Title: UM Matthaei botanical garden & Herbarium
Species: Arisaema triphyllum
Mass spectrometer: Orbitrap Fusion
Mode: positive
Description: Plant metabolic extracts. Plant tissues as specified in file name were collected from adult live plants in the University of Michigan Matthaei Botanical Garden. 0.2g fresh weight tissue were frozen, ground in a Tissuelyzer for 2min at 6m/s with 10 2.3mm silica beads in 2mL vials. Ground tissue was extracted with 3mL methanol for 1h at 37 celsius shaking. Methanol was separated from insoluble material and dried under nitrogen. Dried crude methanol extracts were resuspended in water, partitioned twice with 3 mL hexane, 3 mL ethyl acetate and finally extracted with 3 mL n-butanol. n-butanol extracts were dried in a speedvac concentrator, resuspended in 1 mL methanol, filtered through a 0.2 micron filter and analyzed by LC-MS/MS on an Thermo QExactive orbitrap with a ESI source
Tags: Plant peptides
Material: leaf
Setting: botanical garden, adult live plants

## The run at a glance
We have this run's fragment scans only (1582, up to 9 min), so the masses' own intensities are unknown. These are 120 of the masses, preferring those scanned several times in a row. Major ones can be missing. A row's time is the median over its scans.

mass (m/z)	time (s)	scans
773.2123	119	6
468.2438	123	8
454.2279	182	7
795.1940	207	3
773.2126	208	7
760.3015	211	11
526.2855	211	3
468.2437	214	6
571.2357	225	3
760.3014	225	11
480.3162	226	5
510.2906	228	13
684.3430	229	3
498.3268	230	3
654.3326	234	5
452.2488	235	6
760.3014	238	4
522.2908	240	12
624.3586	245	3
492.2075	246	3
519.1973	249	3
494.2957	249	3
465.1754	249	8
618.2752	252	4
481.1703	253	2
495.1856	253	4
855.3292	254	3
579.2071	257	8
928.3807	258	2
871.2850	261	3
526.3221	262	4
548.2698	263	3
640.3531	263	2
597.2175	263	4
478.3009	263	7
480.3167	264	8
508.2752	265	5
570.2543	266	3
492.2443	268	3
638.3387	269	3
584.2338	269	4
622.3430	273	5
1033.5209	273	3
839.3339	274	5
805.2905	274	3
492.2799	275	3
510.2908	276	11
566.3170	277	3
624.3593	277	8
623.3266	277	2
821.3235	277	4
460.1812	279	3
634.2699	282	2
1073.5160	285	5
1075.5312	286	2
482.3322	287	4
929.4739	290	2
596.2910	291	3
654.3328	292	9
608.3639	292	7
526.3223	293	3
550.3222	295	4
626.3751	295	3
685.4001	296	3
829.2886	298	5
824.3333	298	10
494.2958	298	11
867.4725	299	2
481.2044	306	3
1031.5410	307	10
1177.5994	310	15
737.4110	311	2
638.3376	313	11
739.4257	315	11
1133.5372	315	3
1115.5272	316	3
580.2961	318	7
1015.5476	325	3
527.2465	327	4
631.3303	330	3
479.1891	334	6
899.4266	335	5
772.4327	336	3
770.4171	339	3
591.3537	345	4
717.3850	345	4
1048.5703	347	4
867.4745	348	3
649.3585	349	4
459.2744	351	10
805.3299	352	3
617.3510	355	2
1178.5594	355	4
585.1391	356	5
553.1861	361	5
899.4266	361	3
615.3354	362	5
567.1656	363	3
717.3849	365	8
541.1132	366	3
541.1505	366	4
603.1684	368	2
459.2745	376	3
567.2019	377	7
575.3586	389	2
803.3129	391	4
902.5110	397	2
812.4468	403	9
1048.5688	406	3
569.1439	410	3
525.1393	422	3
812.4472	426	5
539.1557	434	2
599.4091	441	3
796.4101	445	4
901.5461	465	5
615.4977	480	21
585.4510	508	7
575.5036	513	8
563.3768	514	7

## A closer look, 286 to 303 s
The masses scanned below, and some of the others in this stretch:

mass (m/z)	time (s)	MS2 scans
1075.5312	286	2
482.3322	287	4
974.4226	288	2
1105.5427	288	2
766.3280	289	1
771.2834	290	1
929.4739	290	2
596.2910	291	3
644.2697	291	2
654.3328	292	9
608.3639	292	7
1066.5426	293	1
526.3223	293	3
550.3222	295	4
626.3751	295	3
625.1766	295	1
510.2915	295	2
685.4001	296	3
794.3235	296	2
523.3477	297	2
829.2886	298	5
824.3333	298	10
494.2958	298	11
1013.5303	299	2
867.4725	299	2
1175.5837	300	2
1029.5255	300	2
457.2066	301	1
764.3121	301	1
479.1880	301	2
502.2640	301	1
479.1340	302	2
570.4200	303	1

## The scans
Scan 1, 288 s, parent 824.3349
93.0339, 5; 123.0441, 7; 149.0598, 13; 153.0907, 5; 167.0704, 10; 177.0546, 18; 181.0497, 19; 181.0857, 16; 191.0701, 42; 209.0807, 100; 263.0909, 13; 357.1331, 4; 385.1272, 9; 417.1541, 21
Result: Ion C39H54NO18+, likely [M+NH4]+ of C39H50O18; structure open. Estimated probability 0.98.
Structure candidates for C39H50O18 [M+NH4]+, most likely first: 0.09 COc1cc(C2OCC3C(c4cc(OC)c(OC(CO)C(O)c5cc(OC)c(OC6OC(CO)C(O)C(O)C6O)c(OC)c5)c(OC)c4)OCC23)cc(OC)c1O; 0.07 COc1cc(C(O)C(CO)Oc2c(OC)cc(C3OCC4C(c5cc(OC)c(OC6OC(CO)C(O)C(O)C6O)c(OC)c5)OCC34)cc2OC)cc(OC)c1O; 0.84 none of these
Assigned peaks: 93.0339 = C6H5O+; 123.0441 = C7H7O2+; 149.0598 = C9H9O2+; 153.0907 = C9H13O2+; 167.0704 = C9H11O3+; 177.0546 = C10H9O3+; 181.0497 = C9H9O4+; 181.0857 = C10H13O3+; 191.0701 = C11H11O3+; 209.0807 = C11H13O4+; 263.0909 = C14H15O5+; 357.1331 = C20H21O6+; 385.1272 = C21H21O7+; 417.1541 = C22H25O8+

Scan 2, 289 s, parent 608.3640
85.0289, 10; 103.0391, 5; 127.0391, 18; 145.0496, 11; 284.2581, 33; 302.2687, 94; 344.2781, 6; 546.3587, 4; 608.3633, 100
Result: Tentative composition C29H54NO12+. Estimated probability 0.83.
Assigned peaks: 85.0289 = C4H5O2+; 103.0391 = C4H7O3+; 127.0391 = C6H7O3+; 145.0496 = C6H9O4+; 284.2581 = C17H34NO2+; 302.2687 = C17H36NO3+; 344.2781 = C19H38NO4+; 608.3633 = C29H54NO12+ (precursor)

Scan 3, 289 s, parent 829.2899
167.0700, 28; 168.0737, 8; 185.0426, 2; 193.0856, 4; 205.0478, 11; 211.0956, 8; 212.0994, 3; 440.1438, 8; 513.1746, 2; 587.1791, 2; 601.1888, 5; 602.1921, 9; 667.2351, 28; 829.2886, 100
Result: Comes out with scan 1, and the two masses fit one molecule, C39H50O18, as [M+NH4]+ there and [M+Na]+ here. [M+Na]+ of C39H50O18; a weak lead is COc1cc(C(O)C(CO)Oc2c(OC)cc(C3OCC4C(c5cc(OC)c(OC6OC(CO)C(O)C(O)C6O)c(OC)c5)OCC34)cc2OC)cc(OC)c1O or something close to it. Estimated probability 0.52.
Structure candidates for C39H50O18 [M+Na]+, most likely first: 0.30 COc1cc(C(O)C(CO)Oc2c(OC)cc(C3OCC4C(c5cc(OC)c(OC6OC(CO)C(O)C(O)C6O)c(OC)c5)OCC34)cc2OC)cc(OC)c1O; 0.06 COc1cc(C2OCC3C(c4cc(OC)c(OC(CO)C(O)c5cc(OC)c(OC6OC(CO)C(O)C(O)C6O)c(OC)c5)c(OC)c4)OCC23)cc(OC)c1O; 0.64 none of these
Assigned peaks: 167.0700 = C9H11O3+; 185.0426 = C6H10NaO5+; 193.0856 = C11H13O3+; 205.0478 = C9H10NaO4+; 211.0956 = C11H15O4+; 440.1438 = C22H25NaO8+•; 587.1791 = C20H36NaO18+; 601.1888 = C28H34NaO13+; 667.2351 = C33H40NaO13+; 829.2886 = C39H50NaO18+ (precursor)

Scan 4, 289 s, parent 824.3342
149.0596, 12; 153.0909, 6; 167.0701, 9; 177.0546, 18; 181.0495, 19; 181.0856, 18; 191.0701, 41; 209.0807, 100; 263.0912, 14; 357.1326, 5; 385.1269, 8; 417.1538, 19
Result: Comes out with scan 3, and the two masses fit one molecule, C39H50O18, as [M+Na]+ there and [M+NH4]+ here. The ion is then C39H54NO18+.
Structure candidates for C39H50O18 [M+NH4]+, most likely first: 0.09 COc1cc(C2OCC3C(c4cc(OC)c(OC(CO)C(O)c5cc(OC)c(OC6OC(CO)C(O)C(O)C6O)c(OC)c5)c(OC)c4)OCC23)cc(OC)c1O; 0.07 COc1cc(C(O)C(CO)Oc2c(OC)cc(C3OCC4C(c5cc(OC)c(OC6OC(CO)C(O)C(O)C6O)c(OC)c5)OCC34)cc2OC)cc(OC)c1O; 0.84 none of these
Assigned peaks: 149.0596 = C9H9O2+; 153.0909 = C9H13O2+; 167.0701 = C9H11O3+; 177.0546 = C10H9O3+; 181.0495 = C9H9O4+; 181.0856 = C10H13O3+; 191.0701 = C11H11O3+; 209.0807 = C11H13O4+; 263.0912 = C14H15O5+; 357.1326 = C20H21O6+; 385.1269 = C21H21O7+; 417.1538 = C22H25O8+

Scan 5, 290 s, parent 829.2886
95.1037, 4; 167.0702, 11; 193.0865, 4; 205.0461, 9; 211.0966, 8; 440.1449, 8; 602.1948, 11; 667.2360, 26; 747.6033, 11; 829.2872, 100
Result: Comes out with scan 1, and together they fit one molecule, C39H50O18, as [M+NH4]+ there and [M+Na]+ here. [M+Na]+ of C39H50O18; a weak lead is COc1cc(C(O)C(CO)Oc2c(OC)cc(C3OCC4C(c5cc(OC)c(OC6OC(CO)C(O)C(O)C6O)c(OC)c5)OCC34)cc2OC)cc(OC)c1O or something close to it. Estimated probability 0.52. Class: Lignan glycosides.
Structure candidates for C39H50O18 [M+Na]+, most likely first: 0.30 COc1cc(C(O)C(CO)Oc2c(OC)cc(C3OCC4C(c5cc(OC)c(OC6OC(CO)C(O)C(O)C6O)c(OC)c5)OCC34)cc2OC)cc(OC)c1O; 0.06 COc1cc(C2OCC3C(c4cc(OC)c(OC(CO)C(O)c5cc(OC)c(OC6OC(CO)C(O)C(O)C6O)c(OC)c5)c(OC)c4)OCC23)cc(OC)c1O; 0.64 none of these
Assigned peaks: 167.0702 = C9H11O3+; 193.0865 = C11H13O3+; 205.0461 = C9H10NaO4+; 211.0966 = C11H15O4+; 602.1948 = C28H35NaO13+•; 667.2360 = C33H40NaO13+; 829.2872 = C39H50NaO18+ (precursor)

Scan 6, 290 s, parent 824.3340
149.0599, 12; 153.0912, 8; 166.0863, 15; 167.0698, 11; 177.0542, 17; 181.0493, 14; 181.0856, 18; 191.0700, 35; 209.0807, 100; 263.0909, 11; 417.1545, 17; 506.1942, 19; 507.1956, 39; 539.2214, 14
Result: Appears at about the same time as scan 3, and together they fit one molecule, C39H50O18, as [M+Na]+ there and [M+NH4]+ here. So this ion is probably C39H54NO18+.
Assigned peaks: 149.0599 = C9H9O2+; 153.0912 = C9H13O2+; 166.0863 = C9H12NO2+; 167.0698 = C9H11O3+; 177.0542 = C10H9O3+; 181.0493 = C9H9O4+; 181.0856 = C10H13O3+; 191.0700 = C11H11O3+; 209.0807 = C11H13O4+; 263.0909 = C14H15O5+; 417.1545 = C22H25O8+; 506.1942 = C29H30O8+•; 507.1956 = C21H33NO13+•; 539.2214 = C22H37NO14+•

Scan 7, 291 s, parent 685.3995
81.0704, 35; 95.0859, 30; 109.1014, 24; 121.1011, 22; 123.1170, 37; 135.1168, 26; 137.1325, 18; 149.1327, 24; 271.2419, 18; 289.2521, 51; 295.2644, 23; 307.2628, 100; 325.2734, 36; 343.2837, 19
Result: Tentative composition C32H61O15+. Estimated probability 0.81.
Assigned peaks: 81.0704 = C6H9+; 95.0859 = C7H11+; 109.1014 = C8H13+; 121.1011 = C9H13+; 123.1170 = C9H15+; 135.1168 = C10H15+; 137.1325 = C10H17+; 149.1327 = C11H17+; 271.2419 = C20H31+; 289.2521 = C20H33O+; 295.2644 = C19H35O2+; 307.2628 = C20H35O2+; 325.2734 = C20H37O3+; 343.2837 = C20H39O4+

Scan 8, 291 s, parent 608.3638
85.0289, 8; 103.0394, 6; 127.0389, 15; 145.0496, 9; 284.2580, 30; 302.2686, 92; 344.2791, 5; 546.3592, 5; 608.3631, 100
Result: Tentative composition C29H54NO12+. Estimated probability 0.83.
Assigned peaks: 85.0289 = C4H5O2+; 103.0394 = C4H7O3+; 127.0389 = C6H7O3+; 145.0496 = C6H9O4+; 284.2580 = C17H34NO2+; 302.2686 = C17H36NO3+; 344.2791 = C19H38NO4+; 608.3631 = C29H54NO12+ (precursor)

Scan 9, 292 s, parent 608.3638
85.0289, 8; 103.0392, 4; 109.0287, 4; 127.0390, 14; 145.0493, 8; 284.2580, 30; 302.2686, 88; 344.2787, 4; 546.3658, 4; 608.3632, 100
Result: Tentative composition C29H54NO12+. Estimated probability 0.83.
Assigned peaks: 85.0289 = C4H5O2+; 103.0392 = C4H7O3+; 109.0287 = C6H5O2+; 127.0390 = C6H7O3+; 145.0493 = C6H9O4+; 284.2580 = C17H34NO2+; 302.2686 = C17H36NO3+; 344.2787 = C19H38NO4+; 546.3658 = C28H52NO9+; 608.3632 = C29H54NO12+ (precursor)

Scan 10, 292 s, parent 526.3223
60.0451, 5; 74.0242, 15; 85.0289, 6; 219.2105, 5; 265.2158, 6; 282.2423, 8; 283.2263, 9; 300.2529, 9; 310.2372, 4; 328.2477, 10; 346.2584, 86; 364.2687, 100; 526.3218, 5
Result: Composition C24H48NO11+; not identified further. Estimated probability 0.99. Class: Fatty Acyls.
Assigned peaks: 60.0451 = C2H6NO+; 74.0242 = C2H4NO2+; 85.0289 = C4H5O2+; 219.2105 = C16H27+; 265.2158 = C17H29O2+; 282.2423 = C17H32NO2+; 283.2263 = C17H31O3+; 300.2529 = C17H34NO3+; 328.2477 = C18H34NO4+; 346.2584 = C18H36NO5+; 364.2687 = C18H38NO6+; 526.3218 = C24H48NO11+ (precursor)

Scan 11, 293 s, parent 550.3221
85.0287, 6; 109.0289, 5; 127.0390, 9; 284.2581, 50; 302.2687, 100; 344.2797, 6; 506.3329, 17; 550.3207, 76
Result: Ion C26H48NO11+, likely [M+H]+ of C26H47NO11; structure open. Estimated probability 0.86.
Assigned peaks: 85.0287 = C4H5O2+; 109.0289 = C6H5O2+; 127.0390 = C6H7O3+; 284.2581 = C17H34NO2+; 302.2687 = C17H36NO3+; 344.2797 = C19H38NO4+; 506.3329 = C25H48NO9+; 550.3207 = C26H48NO11+ (precursor)

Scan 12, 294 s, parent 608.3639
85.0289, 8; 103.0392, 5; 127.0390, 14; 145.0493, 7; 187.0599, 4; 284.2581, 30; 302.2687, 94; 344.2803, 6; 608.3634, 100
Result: Tentative composition C29H54NO12+. Estimated probability 0.83.
Assigned peaks: 85.0289 = C4H5O2+; 103.0392 = C4H7O3+; 127.0390 = C6H7O3+; 145.0493 = C6H9O4+; 187.0599 = C8H11O5+; 284.2581 = C17H34NO2+; 302.2687 = C17H36NO3+; 344.2803 = C19H38NO4+; 608.3634 = C29H54NO12+ (precursor)

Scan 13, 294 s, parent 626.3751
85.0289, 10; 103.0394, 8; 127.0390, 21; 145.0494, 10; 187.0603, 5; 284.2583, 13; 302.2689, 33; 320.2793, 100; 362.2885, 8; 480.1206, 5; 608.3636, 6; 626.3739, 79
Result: Ion C29H56NO13+, likely [M+H]+ of C29H55NO13; structure open. Estimated probability 0.78.
Assigned peaks: 85.0289 = C4H5O2+; 103.0394 = C4H7O3+; 127.0390 = C6H7O3+; 145.0494 = C6H9O4+; 187.0603 = C8H11O5+; 284.2583 = C17H34NO2+; 302.2689 = C17H36NO3+; 320.2793 = C17H38NO4+; 608.3636 = C29H54NO12+; 626.3739 = C29H56NO13+ (precursor)

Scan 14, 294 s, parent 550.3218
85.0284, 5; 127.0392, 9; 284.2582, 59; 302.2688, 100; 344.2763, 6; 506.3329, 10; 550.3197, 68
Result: Ion C26H48NO11+, likely [M+H]+ of C26H47NO11; structure open. Estimated probability 0.86.
Assigned peaks: 85.0284 = C4H5O2+; 127.0392 = C6H7O3+; 284.2582 = C17H34NO2+; 302.2688 = C17H36NO3+; 506.3329 = C25H48NO9+; 550.3197 = C26H48NO11+ (precursor)

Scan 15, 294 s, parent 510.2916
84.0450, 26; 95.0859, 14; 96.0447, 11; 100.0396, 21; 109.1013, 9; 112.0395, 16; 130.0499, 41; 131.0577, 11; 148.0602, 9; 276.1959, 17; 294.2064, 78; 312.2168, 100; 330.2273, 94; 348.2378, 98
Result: Composition C23H44NO11+; not identified further. Estimated probability 0.99.
Assigned peaks: 84.0450 = C4H6NO+; 95.0859 = C7H11+; 96.0447 = C5H6NO+; 100.0396 = C4H6NO2+; 109.1013 = C8H13+; 112.0395 = C5H6NO2+; 130.0499 = C5H8NO3+; 148.0602 = C5H10NO4+; 276.1959 = C17H26NO2+; 312.2168 = C17H30NO4+; 330.2273 = C17H32NO5+; 348.2378 = C17H34NO6+

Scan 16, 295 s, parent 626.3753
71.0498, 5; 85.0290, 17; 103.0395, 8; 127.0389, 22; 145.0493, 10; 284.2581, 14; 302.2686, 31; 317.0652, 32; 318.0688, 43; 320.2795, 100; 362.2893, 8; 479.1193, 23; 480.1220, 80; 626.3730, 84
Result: Ion C29H56NO13+, likely [M+H]+ of C29H55NO13; structure open. This scan alone may not settle the call. Estimated probability 0.73.
Assigned peaks: 71.0498 = C4H7O+; 85.0290 = C4H5O2+; 103.0395 = C4H7O3+; 127.0389 = C6H7O3+; 145.0493 = C6H9O4+; 284.2581 = C17H34NO2+; 302.2686 = C17H36NO3+; 317.0652 = C16H13O7+; 320.2795 = C17H38NO4+; 362.2893 = C19H40NO5+; 626.3730 = C29H56NO13+ (precursor)

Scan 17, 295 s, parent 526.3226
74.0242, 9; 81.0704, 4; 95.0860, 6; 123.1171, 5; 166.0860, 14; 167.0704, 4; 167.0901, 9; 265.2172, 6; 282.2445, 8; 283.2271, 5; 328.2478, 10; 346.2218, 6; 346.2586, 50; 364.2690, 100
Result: Ion C24H48NO11+, likely [M+H]+ of C24H47NO11; structure open. Estimated probability 0.90. Class: Fatty Acyls.
Assigned peaks: 74.0242 = C2H4NO2+; 81.0704 = C6H9+; 95.0860 = C7H11+; 123.1171 = C9H15+; 166.0860 = C9H12NO2+; 167.0704 = C9H11O3+; 265.2172 = C17H29O2+; 283.2271 = C17H31O3+; 328.2478 = C18H34NO4+; 346.2218 = C17H32NO6+; 346.2586 = C18H36NO5+; 364.2690 = C18H38NO6+

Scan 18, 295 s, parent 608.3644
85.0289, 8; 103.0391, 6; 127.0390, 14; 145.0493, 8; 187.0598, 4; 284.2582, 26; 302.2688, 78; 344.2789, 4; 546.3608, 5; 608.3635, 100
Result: Elutes with scan 13, and the two masses fit one molecule, C29H55NO13, as [M+H]+ there and [M+H-H2O]+ here. So this ion is probably C29H54NO12+.
Assigned peaks: 85.0289 = C4H5O2+; 103.0391 = C4H7O3+; 127.0390 = C6H7O3+; 145.0493 = C6H9O4+; 187.0598 = C8H11O5+; 284.2582 = C17H34NO2+; 302.2688 = C17H36NO3+; 344.2789 = C19H38NO4+; 608.3635 = C29H54NO12+ (precursor)

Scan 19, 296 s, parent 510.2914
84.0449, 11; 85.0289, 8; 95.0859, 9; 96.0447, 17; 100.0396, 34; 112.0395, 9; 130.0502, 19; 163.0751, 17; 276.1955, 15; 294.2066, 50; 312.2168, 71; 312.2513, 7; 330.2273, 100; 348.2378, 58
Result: Composition C23H44NO11+; not identified further. Estimated probability 0.99.
Assigned peaks: 84.0449 = C4H6NO+; 85.0289 = C4H5O2+; 95.0859 = C7H11+; 96.0447 = C5H6NO+; 100.0396 = C4H6NO2+; 112.0395 = C5H6NO2+; 130.0502 = C5H8NO3+; 163.0751 = C10H11O2+; 276.1955 = C17H26NO2+; 312.2168 = C17H30NO4+; 330.2273 = C17H32NO5+; 348.2378 = C17H34NO6+

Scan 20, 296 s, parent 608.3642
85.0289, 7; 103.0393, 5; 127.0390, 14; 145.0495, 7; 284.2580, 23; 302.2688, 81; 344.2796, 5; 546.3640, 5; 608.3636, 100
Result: Elutes with scan 13, and together they fit one molecule, C29H55NO13, as [M+H]+ there and [M+H-H2O]+ here. The ion is then C29H54NO12+.
Assigned peaks: 85.0289 = C4H5O2+; 103.0393 = C4H7O3+; 127.0390 = C6H7O3+; 145.0495 = C6H9O4+; 284.2580 = C17H34NO2+; 302.2688 = C17H36NO3+; 344.2796 = C19H38NO4+; 546.3640 = C28H52NO9+; 608.3636 = C29H54NO12+ (precursor)

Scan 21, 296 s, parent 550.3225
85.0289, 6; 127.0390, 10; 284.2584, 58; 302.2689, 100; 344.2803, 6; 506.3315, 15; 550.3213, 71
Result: Ion C26H48NO11+, likely [M+H]+ of C26H47NO11; structure open. Estimated probability 0.86.
Assigned peaks: 85.0289 = C4H5O2+; 127.0390 = C6H7O3+; 284.2584 = C17H34NO2+; 302.2689 = C17H36NO3+; 344.2803 = C19H38NO4+; 506.3315 = C25H48NO9+; 550.3213 = C26H48NO11+ (precursor)

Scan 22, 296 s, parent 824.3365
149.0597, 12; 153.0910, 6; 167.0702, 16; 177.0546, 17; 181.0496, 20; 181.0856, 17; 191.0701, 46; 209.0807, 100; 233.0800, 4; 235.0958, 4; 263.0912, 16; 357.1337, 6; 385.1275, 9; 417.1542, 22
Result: Elutes with scan 3, and the two masses fit one molecule, C39H50O18, as [M+Na]+ there and [M+NH4]+ here. So this ion is probably C39H54NO18+.
Structure candidates for C39H50O18 [M+NH4]+, most likely first: 0.09 COc1cc(C2OCC3C(c4cc(OC)c(OC(CO)C(O)c5cc(OC)c(OC6OC(CO)C(O)C(O)C6O)c(OC)c5)c(OC)c4)OCC23)cc(OC)c1O; 0.07 COc1cc(C(O)C(CO)Oc2c(OC)cc(C3OCC4C(c5cc(OC)c(OC6OC(CO)C(O)C(O)C6O)c(OC)c5)OCC34)cc2OC)cc(OC)c1O; 0.84 none of these
Assigned peaks: 149.0597 = C9H9O2+; 153.0910 = C9H13O2+; 167.0702 = C9H11O3+; 177.0546 = C10H9O3+; 181.0496 = C9H9O4+; 181.0856 = C10H13O3+; 191.0701 = C11H11O3+; 209.0807 = C11H13O4+; 233.0800 = C13H13O4+; 235.0958 = C13H15O4+; 263.0912 = C14H15O5+; 357.1337 = C20H21O6+; 385.1275 = C21H21O7+; 417.1542 = C22H25O8+

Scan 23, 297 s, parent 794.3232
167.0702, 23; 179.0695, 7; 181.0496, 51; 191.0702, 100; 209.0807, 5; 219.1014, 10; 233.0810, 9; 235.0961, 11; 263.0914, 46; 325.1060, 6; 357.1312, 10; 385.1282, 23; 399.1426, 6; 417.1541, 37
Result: Ion C38H52NO17+, likely [M+NH4]+ of C38H48O17; structure open. Estimated probability 0.93.
Assigned peaks: 167.0702 = C9H11O3+; 179.0695 = C10H11O3+; 181.0496 = C9H9O4+; 191.0702 = C11H11O3+; 209.0807 = C11H13O4+; 219.1014 = C13H15O3+; 233.0810 = C13H13O4+; 235.0961 = C13H15O4+; 263.0914 = C14H15O5+; 325.1060 = C19H17O5+; 385.1282 = C21H21O7+; 399.1426 = C22H23O7+; 417.1541 = C22H25O8+

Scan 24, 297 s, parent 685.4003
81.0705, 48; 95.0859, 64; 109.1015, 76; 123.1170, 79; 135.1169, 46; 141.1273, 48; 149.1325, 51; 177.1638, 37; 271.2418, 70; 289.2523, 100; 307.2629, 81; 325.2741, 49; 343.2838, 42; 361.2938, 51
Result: Tentative composition C32H61O15+. Estimated probability 0.81.
Assigned peaks: 81.0705 = C6H9+; 95.0859 = C7H11+; 109.1015 = C8H13+; 123.1170 = C9H15+; 135.1169 = C10H15+; 141.1273 = C9H17O+; 149.1325 = C11H17+; 177.1638 = C13H21+; 271.2418 = C20H31+; 289.2523 = C20H33O+; 307.2629 = C20H35O2+; 325.2741 = C20H37O3+; 343.2838 = C20H39O4+; 361.2938 = C20H41O5+

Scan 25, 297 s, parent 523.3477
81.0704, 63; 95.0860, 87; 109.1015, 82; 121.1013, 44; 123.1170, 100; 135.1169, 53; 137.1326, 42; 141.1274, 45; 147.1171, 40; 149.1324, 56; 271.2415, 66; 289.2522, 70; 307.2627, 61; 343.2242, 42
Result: Small ions: 149.1324 C11H17+, 147.1171 C11H15+, 141.1274 C9H17O+, 137.1326 C10H17+, 135.1169 C10H15+, 123.1170 C9H15+, 121.1013 C9H13+, 109.1015 C8H13+, 95.0860 C7H11+, 81.0704 C6H9+. Candidate ion formulas, none certain: C27H47N4O6+ 0.08.

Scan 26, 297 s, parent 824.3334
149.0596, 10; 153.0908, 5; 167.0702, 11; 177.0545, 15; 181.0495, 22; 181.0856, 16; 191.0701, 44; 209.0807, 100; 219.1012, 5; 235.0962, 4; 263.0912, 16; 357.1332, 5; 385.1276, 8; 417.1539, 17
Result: Elutes with scan 3, and together they fit one molecule, C39H50O18, as [M+Na]+ there and [M+NH4]+ here. So this ion is probably C39H54NO18+.
Structure candidates for C39H50O18 [M+NH4]+, most likely first: 0.09 COc1cc(C2OCC3C(c4cc(OC)c(OC(CO)C(O)c5cc(OC)c(OC6OC(CO)C(O)C(O)C6O)c(OC)c5)c(OC)c4)OCC23)cc(OC)c1O; 0.07 COc1cc(C(O)C(CO)Oc2c(OC)cc(C3OCC4C(c5cc(OC)c(OC6OC(CO)C(O)C(O)C6O)c(OC)c5)OCC34)cc2OC)cc(OC)c1O; 0.84 none of these
Assigned peaks: 149.0596 = C9H9O2+; 153.0908 = C9H13O2+; 167.0702 = C9H11O3+; 177.0545 = C10H9O3+; 181.0495 = C9H9O4+; 181.0856 = C10H13O3+; 191.0701 = C11H11O3+; 209.0807 = C11H13O4+; 219.1012 = C13H15O3+; 235.0962 = C13H15O4+; 263.0912 = C14H15O5+; 357.1332 = C20H21O6+; 385.1276 = C21H21O7+; 417.1539 = C22H25O8+

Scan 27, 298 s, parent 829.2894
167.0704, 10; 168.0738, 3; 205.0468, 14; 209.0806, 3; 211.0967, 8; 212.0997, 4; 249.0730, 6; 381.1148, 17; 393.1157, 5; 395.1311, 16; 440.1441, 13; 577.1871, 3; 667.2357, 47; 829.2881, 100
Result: Comes out with scan 1, and the two masses fit one molecule, C39H50O18, as [M+NH4]+ there and [M+Na]+ here. The ion is then C39H50NaO18+.
Structure candidates for C39H50O18 [M+Na]+, most likely first: 0.29 COc1cc(C2OCC3C(c4cc(OC)c(OC(CO)C(O)c5cc(OC)c(OC6OC(CO)C(O)C(O)C6O)c(OC)c5)c(OC)c4)OCC23)cc(OC)c1O; 0.07 COc1cc(C(O)C(CO)Oc2c(OC)cc(C3OCC4C(c5cc(OC)c(OC6OC(CO)C(O)C(O)C6O)c(OC)c5)OCC34)cc2OC)cc(OC)c1O; 0.03 COc1cc(C2OCC3C(c4cc(OC)c(OC(CO)C(O)c5ccc(OC)c(OC6OC(CO)C(O)C(O)C6O)c5OC)c(OC)c4)OCC23)cc(OC)c1O (in silico); 0.61 none of these
Assigned peaks: 167.0704 = C9H11O3+; 205.0468 = C9H10NaO4+; 209.0806 = C11H13O4+; 211.0967 = C11H15O4+; 249.0730 = C11H14NaO5+; 381.1148 = C16H22NaO9+; 393.1157 = C17H22NaO9+; 395.1311 = C17H24NaO9+; 440.1441 = C22H25NaO8+•; 577.1871 = C26H34NaO13+; 667.2357 = C33H40NaO13+; 829.2881 = C39H50NaO18+ (precursor)

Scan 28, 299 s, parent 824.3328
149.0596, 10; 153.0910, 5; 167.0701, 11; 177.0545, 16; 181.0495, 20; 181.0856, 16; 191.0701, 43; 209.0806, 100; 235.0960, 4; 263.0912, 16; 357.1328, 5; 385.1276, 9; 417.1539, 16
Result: Elutes with scan 3, and together they fit one molecule, C39H50O18, as [M+Na]+ there and [M+NH4]+ here. So this ion is probably C39H54NO18+.
Structure candidates for C39H50O18 [M+NH4]+, most likely first: 0.09 COc1cc(C2OCC3C(c4cc(OC)c(OC(CO)C(O)c5cc(OC)c(OC6OC(CO)C(O)C(O)C6O)c(OC)c5)c(OC)c4)OCC23)cc(OC)c1O; 0.07 COc1cc(C(O)C(CO)Oc2c(OC)cc(C3OCC4C(c5cc(OC)c(OC6OC(CO)C(O)C(O)C6O)c(OC)c5)OCC34)cc2OC)cc(OC)c1O; 0.84 none of these
Assigned peaks: 149.0596 = C9H9O2+; 153.0910 = C9H13O2+; 167.0701 = C9H11O3+; 177.0545 = C10H9O3+; 181.0495 = C9H9O4+; 181.0856 = C10H13O3+; 191.0701 = C11H11O3+; 209.0806 = C11H13O4+; 235.0960 = C13H15O4+; 263.0912 = C14H15O5+; 357.1328 = C20H21O6+; 385.1276 = C21H21O7+; 417.1539 = C22H25O8+

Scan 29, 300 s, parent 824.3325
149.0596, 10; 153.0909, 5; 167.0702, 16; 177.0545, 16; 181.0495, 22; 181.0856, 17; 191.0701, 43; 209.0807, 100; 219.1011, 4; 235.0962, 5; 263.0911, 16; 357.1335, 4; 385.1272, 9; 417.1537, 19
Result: Appears at about the same time as scan 3, and the two masses fit one molecule, C39H50O18, as [M+Na]+ there and [M+NH4]+ here. That would make the ion C39H54NO18+.
Structure candidates for C39H50O18 [M+NH4]+, most likely first: 0.09 COc1cc(C2OCC3C(c4cc(OC)c(OC(CO)C(O)c5cc(OC)c(OC6OC(CO)C(O)C(O)C6O)c(OC)c5)c(OC)c4)OCC23)cc(OC)c1O; 0.07 COc1cc(C(O)C(CO)Oc2c(OC)cc(C3OCC4C(c5cc(OC)c(OC6OC(CO)C(O)C(O)C6O)c(OC)c5)OCC34)cc2OC)cc(OC)c1O; 0.84 none of these
Assigned peaks: 149.0596 = C9H9O2+; 153.0909 = C9H13O2+; 167.0702 = C9H11O3+; 177.0545 = C10H9O3+; 181.0495 = C9H9O4+; 181.0856 = C10H13O3+; 191.0701 = C11H11O3+; 209.0807 = C11H13O4+; 219.1011 = C13H15O3+; 235.0962 = C13H15O4+; 263.0911 = C14H15O5+; 357.1335 = C20H21O6+; 385.1272 = C21H21O7+; 417.1537 = C22H25O8+

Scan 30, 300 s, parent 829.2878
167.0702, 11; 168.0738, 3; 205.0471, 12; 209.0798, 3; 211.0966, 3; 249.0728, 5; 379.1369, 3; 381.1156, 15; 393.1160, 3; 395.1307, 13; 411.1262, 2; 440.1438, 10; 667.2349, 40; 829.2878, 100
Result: Comes out with scan 1, and together they fit one molecule, C39H50O18, as [M+NH4]+ there and [M+Na]+ here. The ion is then C39H50NaO18+.
Structure candidates for C39H50O18 [M+Na]+, most likely first: 0.29 COc1cc(C2OCC3C(c4cc(OC)c(OC(CO)C(O)c5cc(OC)c(OC6OC(CO)C(O)C(O)C6O)c(OC)c5)c(OC)c4)OCC23)cc(OC)c1O; 0.07 COc1cc(C(O)C(CO)Oc2c(OC)cc(C3OCC4C(c5cc(OC)c(OC6OC(CO)C(O)C(O)C6O)c(OC)c5)OCC34)cc2OC)cc(OC)c1O; 0.03 COc1cc(C2OCC3C(c4cc(OC)c(OC(CO)C(O)c5ccc(OC)c(OC6OC(CO)C(O)C(O)C6O)c5OC)c(OC)c4)OCC23)cc(OC)c1O (in silico); 0.61 none of these
Assigned peaks: 167.0702 = C9H11O3+; 205.0471 = C9H10NaO4+; 209.0798 = C11H13O4+; 211.0966 = C11H15O4+; 249.0728 = C11H14NaO5+; 379.1369 = C17H24NaO8+; 381.1156 = C16H22NaO9+; 393.1160 = C17H22NaO9+; 395.1307 = C17H24NaO9+; 411.1262 = C17H24NaO10+; 440.1438 = C22H25NaO8+•; 667.2349 = C33H40NaO13+; 829.2878 = C39H50NaO18+ (precursor)

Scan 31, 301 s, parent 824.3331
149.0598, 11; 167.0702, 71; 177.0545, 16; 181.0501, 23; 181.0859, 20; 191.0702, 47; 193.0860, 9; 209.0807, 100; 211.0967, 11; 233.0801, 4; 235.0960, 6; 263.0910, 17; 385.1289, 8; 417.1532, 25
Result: This mass peaks at the same time as that of scan 3, and the two masses fit one molecule, C39H50O18, as [M+Na]+ there and [M+NH4]+ here. That would make the ion C39H54NO18+.
Structure candidates for C39H50O18 [M+NH4]+, most likely first: 0.09 COc1cc(C2OCC3C(c4cc(OC)c(OC(CO)C(O)c5cc(OC)c(OC6OC(CO)C(O)C(O)C6O)c(OC)c5)c(OC)c4)OCC23)cc(OC)c1O; 0.07 COc1cc(C(O)C(CO)Oc2c(OC)cc(C3OCC4C(c5cc(OC)c(OC6OC(CO)C(O)C(O)C6O)c(OC)c5)OCC34)cc2OC)cc(OC)c1O; 0.84 none of these
Assigned peaks: 149.0598 = C9H9O2+; 167.0702 = C9H11O3+; 177.0545 = C10H9O3+; 181.0501 = C9H9O4+; 181.0859 = C10H13O3+; 191.0702 = C11H11O3+; 193.0860 = C11H13O3+; 209.0807 = C11H13O4+; 211.0967 = C11H15O4+; 233.0801 = C13H13O4+; 235.0960 = C13H15O4+; 263.0910 = C14H15O5+; 385.1289 = C21H21O7+; 417.1532 = C22H25O8+

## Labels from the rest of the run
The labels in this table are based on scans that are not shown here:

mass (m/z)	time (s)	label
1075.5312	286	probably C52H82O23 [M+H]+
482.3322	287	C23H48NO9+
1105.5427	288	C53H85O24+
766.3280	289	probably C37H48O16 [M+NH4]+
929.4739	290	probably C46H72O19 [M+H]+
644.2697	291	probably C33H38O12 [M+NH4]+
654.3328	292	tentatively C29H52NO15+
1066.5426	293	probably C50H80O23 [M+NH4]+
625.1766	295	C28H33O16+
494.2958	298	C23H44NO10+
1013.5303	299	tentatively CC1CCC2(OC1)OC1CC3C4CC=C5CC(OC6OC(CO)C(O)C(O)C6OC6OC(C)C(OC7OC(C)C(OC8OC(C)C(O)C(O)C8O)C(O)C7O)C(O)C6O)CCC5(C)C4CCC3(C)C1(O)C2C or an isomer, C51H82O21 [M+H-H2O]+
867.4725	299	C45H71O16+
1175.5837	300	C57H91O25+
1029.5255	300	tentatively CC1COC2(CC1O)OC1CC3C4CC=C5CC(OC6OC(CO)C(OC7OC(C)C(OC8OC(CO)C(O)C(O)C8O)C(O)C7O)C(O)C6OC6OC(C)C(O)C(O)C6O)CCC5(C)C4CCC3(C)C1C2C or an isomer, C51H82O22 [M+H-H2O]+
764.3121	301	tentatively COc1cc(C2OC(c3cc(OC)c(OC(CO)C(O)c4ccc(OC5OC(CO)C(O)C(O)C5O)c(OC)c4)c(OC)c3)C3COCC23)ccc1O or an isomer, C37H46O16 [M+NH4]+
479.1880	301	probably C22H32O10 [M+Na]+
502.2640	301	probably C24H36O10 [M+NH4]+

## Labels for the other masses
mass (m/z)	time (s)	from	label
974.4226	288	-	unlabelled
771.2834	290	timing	probably [M+Na]+ of the molecule that gives 766.3280 (C37H48O16)
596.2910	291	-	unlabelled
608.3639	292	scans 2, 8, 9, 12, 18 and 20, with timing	probably [M+H-H2O]+ of the molecule that gives 626.3751 (C29H55NO13)
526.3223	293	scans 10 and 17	probably C24H47NO11 [M+H]+
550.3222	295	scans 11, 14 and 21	probably C26H47NO11 [M+H]+
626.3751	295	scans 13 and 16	probably C29H55NO13 [M+H]+
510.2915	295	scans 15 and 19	C23H44NO11+
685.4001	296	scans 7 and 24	tentatively C32H61O15+
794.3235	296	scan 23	probably C38H48O17 [M+NH4]+
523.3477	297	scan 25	unlabelled
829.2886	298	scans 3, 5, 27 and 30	tentatively COc1cc(C(O)C(CO)Oc2c(OC)cc(C3OCC4C(c5cc(OC)c(OC6OC(CO)C(O)C(O)C6O)c(OC)c5)OCC34)cc2OC)cc(OC)c1O or an isomer, C39H50O18 [M+Na]+
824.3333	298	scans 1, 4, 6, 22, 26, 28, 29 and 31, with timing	probably [M+NH4]+ of the molecule that gives 829.2886 (C39H50O18)
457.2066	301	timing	probably [M+H]+ of the molecule that gives 479.1880 (C22H32O10)
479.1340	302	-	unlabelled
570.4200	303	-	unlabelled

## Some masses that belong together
- At 289 s, 2 masses probably come from one molecule, C37H48O16: 766.3280 [M+NH4]+ and 771.2834 [M+Na]+.
- At 295 s, 2 masses probably come from one molecule, C29H55NO13: 626.3751 [M+H]+ and 608.3639 [M+H-H2O]+.
- At 298 s, 2 masses probably come from one molecule, tentatively COc1cc(C(O)C(CO)Oc2c(OC)cc(C3OCC4C(c5cc(OC)c(OC6OC(CO)C(O)C(O)C6O)c(OC)c5)OCC34)cc2OC)cc(OC)c1O or an isomer (C39H50O18): 829.2886 [M+Na]+ and 824.3333 [M+NH4]+.
- At 301 s, 2 masses probably come from one molecule, C22H32O10: 479.1880 [M+Na]+ and 457.2066 [M+H]+.